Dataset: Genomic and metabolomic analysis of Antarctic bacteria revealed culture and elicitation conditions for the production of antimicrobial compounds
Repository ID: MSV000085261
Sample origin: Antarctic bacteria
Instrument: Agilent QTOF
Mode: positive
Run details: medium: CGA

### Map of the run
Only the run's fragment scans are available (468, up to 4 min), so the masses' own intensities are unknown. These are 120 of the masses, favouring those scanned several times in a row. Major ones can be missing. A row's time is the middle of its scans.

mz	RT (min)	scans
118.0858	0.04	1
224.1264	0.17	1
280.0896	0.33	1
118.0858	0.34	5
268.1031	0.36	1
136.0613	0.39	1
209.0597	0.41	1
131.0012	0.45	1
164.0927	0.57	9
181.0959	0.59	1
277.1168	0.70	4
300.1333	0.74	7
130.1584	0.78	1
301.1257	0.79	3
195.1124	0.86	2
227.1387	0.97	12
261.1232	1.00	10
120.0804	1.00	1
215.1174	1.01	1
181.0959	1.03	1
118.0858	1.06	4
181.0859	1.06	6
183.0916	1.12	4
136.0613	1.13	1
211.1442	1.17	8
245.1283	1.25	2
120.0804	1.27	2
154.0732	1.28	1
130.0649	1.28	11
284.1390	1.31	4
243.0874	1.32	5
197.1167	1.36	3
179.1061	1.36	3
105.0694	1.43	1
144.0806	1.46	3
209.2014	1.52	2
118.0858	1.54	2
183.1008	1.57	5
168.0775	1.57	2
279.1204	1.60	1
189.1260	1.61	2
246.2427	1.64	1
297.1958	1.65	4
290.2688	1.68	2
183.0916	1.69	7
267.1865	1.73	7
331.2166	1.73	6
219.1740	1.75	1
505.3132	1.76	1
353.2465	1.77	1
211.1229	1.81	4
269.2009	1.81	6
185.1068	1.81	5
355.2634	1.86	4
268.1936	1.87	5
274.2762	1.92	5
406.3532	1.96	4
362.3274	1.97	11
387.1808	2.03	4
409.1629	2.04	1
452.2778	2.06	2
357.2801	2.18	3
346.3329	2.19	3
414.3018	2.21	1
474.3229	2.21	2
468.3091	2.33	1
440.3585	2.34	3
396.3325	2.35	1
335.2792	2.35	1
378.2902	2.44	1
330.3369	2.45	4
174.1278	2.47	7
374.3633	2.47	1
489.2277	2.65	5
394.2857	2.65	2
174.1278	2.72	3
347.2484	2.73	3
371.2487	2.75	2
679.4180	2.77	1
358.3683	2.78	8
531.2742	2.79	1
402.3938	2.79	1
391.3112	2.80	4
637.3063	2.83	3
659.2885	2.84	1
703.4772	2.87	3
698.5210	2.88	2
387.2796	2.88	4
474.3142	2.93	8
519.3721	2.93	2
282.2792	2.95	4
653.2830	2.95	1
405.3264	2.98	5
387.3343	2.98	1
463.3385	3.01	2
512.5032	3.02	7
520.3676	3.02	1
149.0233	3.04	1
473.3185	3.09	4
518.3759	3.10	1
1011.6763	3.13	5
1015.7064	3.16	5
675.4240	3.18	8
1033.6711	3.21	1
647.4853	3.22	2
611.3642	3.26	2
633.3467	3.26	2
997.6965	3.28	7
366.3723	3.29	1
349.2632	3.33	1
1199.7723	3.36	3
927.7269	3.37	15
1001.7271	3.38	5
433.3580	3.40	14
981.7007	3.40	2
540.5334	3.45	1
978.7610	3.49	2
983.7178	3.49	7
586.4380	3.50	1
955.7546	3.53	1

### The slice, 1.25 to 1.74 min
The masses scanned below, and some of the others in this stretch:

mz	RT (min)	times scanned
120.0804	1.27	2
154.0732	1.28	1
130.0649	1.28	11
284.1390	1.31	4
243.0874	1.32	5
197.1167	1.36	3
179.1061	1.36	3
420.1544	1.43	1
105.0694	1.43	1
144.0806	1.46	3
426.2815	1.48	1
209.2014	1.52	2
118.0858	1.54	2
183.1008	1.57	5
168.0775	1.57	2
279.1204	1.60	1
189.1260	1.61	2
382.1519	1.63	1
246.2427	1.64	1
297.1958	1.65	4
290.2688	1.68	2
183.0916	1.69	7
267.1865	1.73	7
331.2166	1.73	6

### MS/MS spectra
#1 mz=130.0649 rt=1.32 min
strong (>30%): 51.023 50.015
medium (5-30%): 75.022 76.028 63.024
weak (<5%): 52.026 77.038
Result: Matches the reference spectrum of Quinoline. Formula C9H7N, ion [M+H]+, structure c1ccc2ncccc2c1.
Peak formulas, by exact mass: 51.023 C4H3+ (loss of C5H5N); 63.024 C5H3+ (loss of C4H5N); 77.038 C6H5+ phenyl

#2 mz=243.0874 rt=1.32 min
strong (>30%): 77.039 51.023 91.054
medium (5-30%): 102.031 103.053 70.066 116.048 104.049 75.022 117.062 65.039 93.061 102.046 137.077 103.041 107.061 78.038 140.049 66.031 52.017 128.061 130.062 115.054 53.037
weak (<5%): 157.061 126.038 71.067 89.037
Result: C12H10N4O2, [M+H]+: lumichrome or an isomer (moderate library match). Cc1cc2nc3[nH]c(=O)[nH]c(=O)c3nc2cc1C.
Peak formulas, by exact mass: 51.023 C4H3+ (loss of C8H8N4O2); 52.017 C3H2N+ (loss of C9H9N3O2); 65.039 C5H5+ (loss of C7H6N4O2); 77.039 C6H5+ (loss of C6H6N4O2); 89.037 C7H5+ (loss of C5H6N4O2); 91.054 C7H7+ (loss of C5H4N4O2); 103.053 C8H7+ (loss of C4H4N4O2); 104.049 C7H6N+ (loss of C5H5N3O2); 116.048 C8H6N+ (loss of C4H5N3O2)

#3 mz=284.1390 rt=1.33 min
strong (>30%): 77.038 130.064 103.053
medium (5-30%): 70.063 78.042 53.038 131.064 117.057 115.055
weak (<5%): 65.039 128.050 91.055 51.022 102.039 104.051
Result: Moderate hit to cyclo(L-Trp-L-Pro), O=C1NC(Cc2c[nH]c3ccccc23)C(=O)N2CCCC12; C16H17N3O2 as [M+H]+. The formula is firmer than the structure.
Peak formulas, by exact mass: 51.022 C4H3+; 53.038 C4H5+; 65.039 C5H5+; 77.038 C6H5+; 91.055 C7H7+ (loss of C9H11N3O2); 103.053 C8H7+ (loss of C8H11N3O2); 115.055 C9H7+ (loss of C7H11N3O2); 128.050 C9H6N+ (loss of C7H12N2O2); 130.064 C9H8N+ (loss of C7H10N2O2)

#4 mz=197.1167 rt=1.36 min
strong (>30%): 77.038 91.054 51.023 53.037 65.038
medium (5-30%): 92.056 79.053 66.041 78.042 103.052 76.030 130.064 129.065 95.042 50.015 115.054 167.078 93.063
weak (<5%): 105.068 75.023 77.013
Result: Likely formula C11H16O3 ([M+H]+, ion C11H17O3+). (p = 0.83).
Peak formulas, by exact mass: 51.023 C4H3+ (loss of C7H14O3); 53.037 C4H5+ (loss of C7H12O3); 65.038 C5H5+ (loss of C6H12O3); 77.038 C6H5+ (loss of C5H12O3); 79.053 C6H7+ (loss of C5H10O3); 91.054 C7H7+ (loss of C4H10O3); 103.052 C8H7+; 105.068 C8H9+ (loss of C3H8O3); 115.054 C9H7+

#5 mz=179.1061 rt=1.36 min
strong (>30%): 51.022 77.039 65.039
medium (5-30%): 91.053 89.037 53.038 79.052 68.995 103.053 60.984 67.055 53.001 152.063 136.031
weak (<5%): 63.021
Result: Appears at about the same time as scan 4, and together they fit one molecule, C11H16O3, as [M+H]+ there and [M+H-H2O]+ here. So this ion is probably C11H15O2+.
Peak formulas, by exact mass: 51.022 C4H3+ (loss of C7H12O2); 53.001 C3HO+ (loss of C8H14O); 53.038 C4H5+ (loss of C7H10O2); 63.021 C5H3+ (loss of C6H12O2); 65.039 C5H5+ (loss of C6H10O2); 67.055 C5H7+ (loss of C6H8O2); 68.995 C3HO2+ (loss of C8H14); 77.039 C6H5+ (loss of C5H10O2); 89.037 C7H5+ (loss of C4H10O2); 91.053 C7H7+ (loss of C4H8O2); 103.053 C8H7+ (loss of C3H8O2)

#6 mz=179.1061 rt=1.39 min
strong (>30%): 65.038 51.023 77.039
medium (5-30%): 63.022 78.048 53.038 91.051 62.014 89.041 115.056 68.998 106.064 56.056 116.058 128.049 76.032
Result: Appears at about the same time as scan 4, and the two masses fit one molecule, C11H16O3, as [M+H]+ there and [M+H-H2O]+ here. The ion is then C11H15O2+.
Peak formulas, by exact mass: 51.023 C4H3+ (loss of C7H12O2); 53.038 C4H5+ (loss of C7H10O2); 63.022 C5H3+ (loss of C6H12O2); 65.038 C5H5+ (loss of C6H10O2); 68.998 C3HO2+ (loss of C8H14); 77.039 C6H5+ (loss of C5H10O2)

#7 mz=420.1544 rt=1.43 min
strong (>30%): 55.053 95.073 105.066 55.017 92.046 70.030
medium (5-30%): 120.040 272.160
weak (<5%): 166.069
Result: Fragments with one fitting formula: 55.053 C4H7+, 55.017 C3H3O+. No confident formula. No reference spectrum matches.

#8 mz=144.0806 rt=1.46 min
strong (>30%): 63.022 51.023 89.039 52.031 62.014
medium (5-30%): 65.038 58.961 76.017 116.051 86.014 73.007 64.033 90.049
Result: Ion formula C10H10N+; adduct and structure open. (p = 0.99).
Peak formulas, by exact mass: 51.023 C4H3+ (loss of C6H7N); 63.022 C5H3+ (loss of C5H7N); 65.038 C5H5+ (loss of C5H5N); 89.039 C7H5+ (loss of C3H5N); 116.051 C8H6N+ (loss of C2H4)

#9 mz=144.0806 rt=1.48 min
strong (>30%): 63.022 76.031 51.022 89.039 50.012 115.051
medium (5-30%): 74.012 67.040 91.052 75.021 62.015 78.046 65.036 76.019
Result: Ion formula C10H10N+; adduct and structure open. (p = 1.00).
Peak formulas, by exact mass: 51.022 C4H3+ (loss of C6H7N); 63.022 C5H3+ (loss of C5H7N); 89.039 C7H5+ (loss of C3H5N)

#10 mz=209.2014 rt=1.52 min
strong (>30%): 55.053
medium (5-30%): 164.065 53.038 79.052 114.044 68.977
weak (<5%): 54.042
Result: Ion formula C13H25N2+; adduct and structure open. A better scan would help confirm this. (p = 0.97).
Chance of each structure for C13H24N2 [M+H]+: 0.11 N,N'-dicyclohexylmethanimidamide, C(=NC1CCCCC1)NC1CCCCC1; 0.89 something else
Peak formulas, by exact mass: 53.038 C4H5+ (loss of C9H20N2); 55.053 C4H7+ (loss of C9H18N2)

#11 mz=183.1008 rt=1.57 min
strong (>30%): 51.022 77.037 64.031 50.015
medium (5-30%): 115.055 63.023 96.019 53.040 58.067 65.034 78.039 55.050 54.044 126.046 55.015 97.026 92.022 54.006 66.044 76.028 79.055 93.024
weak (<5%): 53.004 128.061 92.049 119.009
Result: Likely formula C10H14O3 ([M+H]+, ion C10H15O3+). (p = 0.92).
Peak formulas, by exact mass: 51.022 C4H3+ (loss of C6H12O3); 53.040 C4H5+ (loss of C6H10O3); 63.023 C5H3+ (loss of C5H12O3); 77.037 C6H5+ (loss of C4H10O3); 79.055 C6H7+ (loss of C4H8O3); 115.055 C9H7+

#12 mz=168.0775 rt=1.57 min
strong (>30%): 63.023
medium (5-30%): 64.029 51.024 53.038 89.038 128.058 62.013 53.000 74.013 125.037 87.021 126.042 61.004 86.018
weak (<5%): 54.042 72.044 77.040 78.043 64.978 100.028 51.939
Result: Ion formula probably C7H10N3O2+. A better scan would help confirm this. (p = 0.76).
Chance of each structure for C7H9N3O2 [M+H]+: 0.04 (4-methyl-3-nitrophenyl)hydrazine, Cc1ccc(NN)cc1[N+](=O)[O-]; 0.03 N-amino-N-benzylnitramide, NN(Cc1ccccc1)[N+](=O)[O-]; 0.03 prop-2-ynyl 2-azidobutanoate, C#CCOC(=O)C(CC)N=[N+]=[N-]; 0.90 something else
Peak formulas, by exact mass: 51.024 C4H3+ (loss of C3H7N3O2); 53.038 C4H5+ (loss of C3H5N3O2); 63.023 C5H3+ (loss of C2H7N3O2); 72.044 C3H6NO+ (loss of C4H4N2O)

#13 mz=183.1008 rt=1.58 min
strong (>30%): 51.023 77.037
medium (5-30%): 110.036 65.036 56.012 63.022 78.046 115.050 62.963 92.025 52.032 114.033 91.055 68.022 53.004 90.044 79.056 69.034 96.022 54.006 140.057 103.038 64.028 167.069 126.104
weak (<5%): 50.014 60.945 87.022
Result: Likely formula C10H14O3 ([M+H]+, ion C10H15O3+). (p = 0.95).
Peak formulas, by exact mass: 51.023 C4H3+ (loss of C6H12O3); 53.004 C3HO+ (loss of C7H14O2); 63.022 C5H3+ (loss of C5H12O3); 69.034 C4H5O+ (loss of C6H10O2); 77.037 C6H5+ (loss of C4H10O3); 91.055 C7H7+ (loss of C3H8O3); 103.038 C4H7O3+ (loss of C6H8); 167.069 C9H11O3+ (loss of CH4)

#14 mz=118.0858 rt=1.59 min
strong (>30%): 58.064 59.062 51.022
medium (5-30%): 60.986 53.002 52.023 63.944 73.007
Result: Ion formula C5H12NO2+; adduct and structure open. (p = 0.97).
Peak formulas, by exact mass: 51.022 C4H3+; 53.002 C3HO+; 58.064 C3H8N+ (loss of C2H4O2)

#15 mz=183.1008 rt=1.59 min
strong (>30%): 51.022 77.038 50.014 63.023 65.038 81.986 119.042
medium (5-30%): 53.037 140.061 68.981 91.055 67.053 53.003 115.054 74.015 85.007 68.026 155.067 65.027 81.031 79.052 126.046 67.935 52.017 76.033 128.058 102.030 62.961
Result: Likely formula C10H14O3 ([M+H]+, ion C10H15O3+). (p = 0.88).
Peak formulas, by exact mass: 51.022 C4H3+ (loss of C6H12O3); 53.003 C3HO+ (loss of C7H14O2); 53.037 C4H5+ (loss of C6H10O3); 63.023 C5H3+ (loss of C5H12O3); 65.038 C5H5+ (loss of C5H10O3); 67.053 C5H7+ (loss of C5H8O3); 77.038 C6H5+ (loss of C4H10O3); 79.052 C6H7+ (loss of C4H8O3); 91.055 C7H7+ (loss of C3H8O3); 115.054 C9H7+

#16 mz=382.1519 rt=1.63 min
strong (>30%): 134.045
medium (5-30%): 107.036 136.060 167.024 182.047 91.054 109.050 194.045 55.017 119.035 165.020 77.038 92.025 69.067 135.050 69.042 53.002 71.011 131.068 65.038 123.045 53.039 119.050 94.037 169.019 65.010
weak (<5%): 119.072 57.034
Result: [M+H]+ of C16H23N5O4S; best candidate, uncertain: CSc1nc(NCC=C(C)C)c2ncn(C3OC(CO)C(O)C3O)c2n1. (p = 0.58).
Chance of each structure for C16H23N5O4S [M+H]+: 0.58 CSc1nc(NCC=C(C)C)c2ncn(C3OC(CO)C(O)C3O)c2n1; 0.42 something else
Peak formulas, by exact mass: 53.002 C3HO+; 53.039 C4H5+; 55.017 C3H3O+; 57.034 C3H5O+; 65.038 C5H5+; 77.038 C6H5+; 91.054 C7H7+; 92.025 C4H2N3+; 107.036 C4H3N4+; 119.050 C8H7O+; 123.045 C7H7O2+; 165.020 C5H9O4S+

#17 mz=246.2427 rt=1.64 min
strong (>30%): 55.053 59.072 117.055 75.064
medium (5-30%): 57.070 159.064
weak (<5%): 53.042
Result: Ion formula probably C14H32NO2+. A better scan would help confirm this. (p = 0.80).
Chance of each structure for C14H28O2 [M+NH4]+: 0.06 Ethyl dodecanoate, CCCCCCCCCCCC(=O)OCC; 0.04 pentyl 7-methyloctanoate, CCCCCOC(=O)CCCCCC(C)C; 0.03 3-methylbutyl 7-methyloctanoate, CC(C)CCCCCC(=O)OCCC(C)C; 0.87 something else
Peak formulas, by exact mass: 55.053 C4H7+; 57.070 C4H9+ (loss of C10H23NO2)

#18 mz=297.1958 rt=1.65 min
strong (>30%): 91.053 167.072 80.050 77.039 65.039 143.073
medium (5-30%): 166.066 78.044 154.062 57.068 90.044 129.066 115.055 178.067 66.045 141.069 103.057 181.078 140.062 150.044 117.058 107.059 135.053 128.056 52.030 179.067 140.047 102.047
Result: Likely formula C19H24N2O ([M+H]+, ion C19H25N2O+). (p = 0.89).
Peak formulas, by exact mass: 65.039 C5H5+; 77.039 C6H5+; 80.050 C5H6N+; 91.053 C7H7+; 107.059 C6H7N2+ (loss of C13H18O); 115.055 C9H7+ (loss of C10H18N2O); 135.053 C7H7N2O+ (loss of C12H18); 141.069 C11H9+ (loss of C8H16N2O); 166.066 C12H8N+ (loss of C7H17NO)

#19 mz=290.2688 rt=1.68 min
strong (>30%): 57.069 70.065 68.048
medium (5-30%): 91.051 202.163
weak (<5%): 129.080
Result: Ion formula C16H36NO3+; adduct and structure open. (p = 0.97).
Chance of each structure for C16H35NO3 [M+H]+: 0.22 2-[decyl-[2-(2-hydroxyethoxy)ethyl]amino]ethanol, CCCCCCCCCCN(CCO)CCOCCO; 0.09 2-[2-decoxyethyl(2-hydroxyethyl)amino]ethanol, CCCCCCCCCCOCCN(CCO)CCO; 0.69 something else
Peak formulas, by exact mass: 57.069 C4H9+; 68.048 C4H6N+; 70.065 C4H8N+

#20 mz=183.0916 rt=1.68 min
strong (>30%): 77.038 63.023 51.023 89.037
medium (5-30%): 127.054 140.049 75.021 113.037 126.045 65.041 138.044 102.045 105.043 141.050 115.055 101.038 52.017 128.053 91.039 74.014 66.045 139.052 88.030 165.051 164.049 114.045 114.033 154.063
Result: Likely formula C12H10N2 ([M+H]+, ion C12H11N2+). (p = 0.97).
Chance of each structure for C12H10N2 [M+H]+: 0.07 5,10-dihydrophenazine, c1ccc2c(c1)Nc1ccccc1N2; 0.05 9H-carbazol-3-amine, Nc1ccc2[nH]c3ccccc3c2c1; 0.88 something else
Peak formulas, by exact mass: 51.023 C4H3+ (loss of C8H8N2); 52.017 C3H2N+ (loss of C9H9N); 63.023 C5H3+ (loss of C7H8N2); 77.038 C6H5+ (loss of C6H6N2); 89.037 C7H5+ (loss of C5H6N2); 101.038 C8H5+ (loss of C4H6N2); 105.043 C6H5N2+ (loss of C6H6); 113.037 C9H5+ (loss of C3H6N2); 115.055 C9H7+ (loss of C3H4N2); 127.054 C10H7+ (loss of C2H4N2); 140.049 C10H6N+ (loss of C2H5N)

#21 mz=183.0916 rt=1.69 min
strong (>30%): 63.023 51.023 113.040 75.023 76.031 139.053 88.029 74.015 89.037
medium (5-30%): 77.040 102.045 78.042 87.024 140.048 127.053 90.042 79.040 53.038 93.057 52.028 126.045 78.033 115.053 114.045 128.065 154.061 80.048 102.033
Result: Likely formula C12H10N2 ([M+H]+, ion C12H11N2+). (p = 0.96).
Chance of each structure for C12H10N2 [M+H]+: 0.07 5,10-dihydrophenazine, c1ccc2c(c1)Nc1ccccc1N2; 0.05 9H-carbazol-3-amine, Nc1ccc2[nH]c3ccccc3c2c1; 0.88 something else
Peak formulas, by exact mass: 51.023 C4H3+ (loss of C8H8N2); 53.038 C4H5+ (loss of C8H6N2); 63.023 C5H3+ (loss of C7H8N2); 77.040 C6H5+ (loss of C6H6N2); 80.048 C5H6N+ (loss of C7H5N); 89.037 C7H5+ (loss of C5H6N2); 102.033 C7H4N+ (loss of C5H7N); 113.040 C9H5+ (loss of C3H6N2); 115.053 C9H7+ (loss of C3H4N2); 127.053 C10H7+ (loss of C2H4N2); 139.053 C11H7+ (loss of CH4N2); 140.048 C10H6N+ (loss of C2H5N)

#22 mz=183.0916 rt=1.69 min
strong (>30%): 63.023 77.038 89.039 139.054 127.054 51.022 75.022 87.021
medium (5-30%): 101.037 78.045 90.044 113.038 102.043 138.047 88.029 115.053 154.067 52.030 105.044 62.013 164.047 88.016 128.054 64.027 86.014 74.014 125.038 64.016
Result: Likely formula C12H10N2 ([M+H]+, ion C12H11N2+). (p = 0.97).
Chance of each structure for C12H10N2 [M+H]+: 0.07 5,10-dihydrophenazine, c1ccc2c(c1)Nc1ccccc1N2; 0.05 9H-carbazol-3-amine, Nc1ccc2[nH]c3ccccc3c2c1; 0.88 something else
Peak formulas, by exact mass: 51.022 C4H3+ (loss of C8H8N2); 63.023 C5H3+ (loss of C7H8N2); 64.016 C4H2N+ (loss of C8H9N); 77.038 C6H5+ (loss of C6H6N2); 89.039 C7H5+ (loss of C5H6N2); 101.037 C8H5+ (loss of C4H6N2); 105.044 C6H5N2+ (loss of C6H6); 113.038 C9H5+ (loss of C3H6N2); 115.053 C9H7+ (loss of C3H4N2); 127.054 C10H7+ (loss of C2H4N2); 139.054 C11H7+ (loss of CH4N2)

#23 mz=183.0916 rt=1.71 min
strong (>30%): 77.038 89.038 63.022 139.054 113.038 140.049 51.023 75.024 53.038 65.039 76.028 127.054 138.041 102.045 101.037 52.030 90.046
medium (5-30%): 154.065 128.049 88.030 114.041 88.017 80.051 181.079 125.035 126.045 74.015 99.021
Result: Likely formula C12H10N2 ([M+H]+, ion C12H11N2+). (p = 0.97).
Chance of each structure for C12H10N2 [M+H]+: 0.07 5,10-dihydrophenazine, c1ccc2c(c1)Nc1ccccc1N2; 0.05 9H-carbazol-3-amine, Nc1ccc2[nH]c3ccccc3c2c1; 0.88 something else
Peak formulas, by exact mass: 51.023 C4H3+ (loss of C8H8N2); 53.038 C4H5+ (loss of C8H6N2); 63.022 C5H3+ (loss of C7H8N2); 65.039 C5H5+ (loss of C7H6N2); 77.038 C6H5+ (loss of C6H6N2); 89.038 C7H5+ (loss of C5H6N2); 101.037 C8H5+ (loss of C4H6N2); 113.038 C9H5+ (loss of C3H6N2); 127.054 C10H7+ (loss of C2H4N2); 128.049 C9H6N+ (loss of C3H5N); 139.054 C11H7+ (loss of CH4N2); 140.049 C10H6N+ (loss of C2H5N); 154.065 C11H8N+ (loss of CH3N)

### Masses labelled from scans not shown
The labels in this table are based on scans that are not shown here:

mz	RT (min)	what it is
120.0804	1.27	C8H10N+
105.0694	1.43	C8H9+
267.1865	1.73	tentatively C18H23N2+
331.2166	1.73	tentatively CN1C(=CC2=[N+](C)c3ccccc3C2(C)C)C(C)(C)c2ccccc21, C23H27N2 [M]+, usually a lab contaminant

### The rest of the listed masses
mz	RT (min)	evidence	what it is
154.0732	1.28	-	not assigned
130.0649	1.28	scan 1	putatively Quinoline, C9H7N [M+H]+
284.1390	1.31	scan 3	tentatively cyclo(L-Trp-L-Pro) or an isomer, C16H17N3O2 [M+H]+
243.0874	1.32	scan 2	tentatively lumichrome or an isomer, C12H10N4O2 [M+H]+
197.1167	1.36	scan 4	probably C11H16O3 [M+H]+
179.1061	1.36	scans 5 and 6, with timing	probably [M+H-H2O]+ of the molecule that gives 197.1167 (C11H16O3)
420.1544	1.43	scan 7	not assigned
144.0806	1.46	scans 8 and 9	C10H10N+
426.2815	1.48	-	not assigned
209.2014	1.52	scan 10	probably C13H25N2+
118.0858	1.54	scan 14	C5H12NO2+
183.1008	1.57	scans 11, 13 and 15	probably C10H14O3 [M+H]+
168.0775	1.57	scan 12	tentatively C7H10N3O2+
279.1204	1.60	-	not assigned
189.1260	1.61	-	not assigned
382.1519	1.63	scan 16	tentatively CSc1nc(NCC=C(C)C)c2ncn(C3OC(CO)C(O)C3O)c2n1, C16H23N5O4S [M+H]+
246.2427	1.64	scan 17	tentatively C14H32NO2+
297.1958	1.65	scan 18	probably C19H24N2O [M+H]+
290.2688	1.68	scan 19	C16H36NO3+
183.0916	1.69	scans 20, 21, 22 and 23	probably C12H10N2 [M+H]+

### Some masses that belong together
- At 1.36 min, 2 masses probably come from one molecule, C11H16O3: 197.1167 [M+H]+ and 179.1061 [M+H-H2O]+.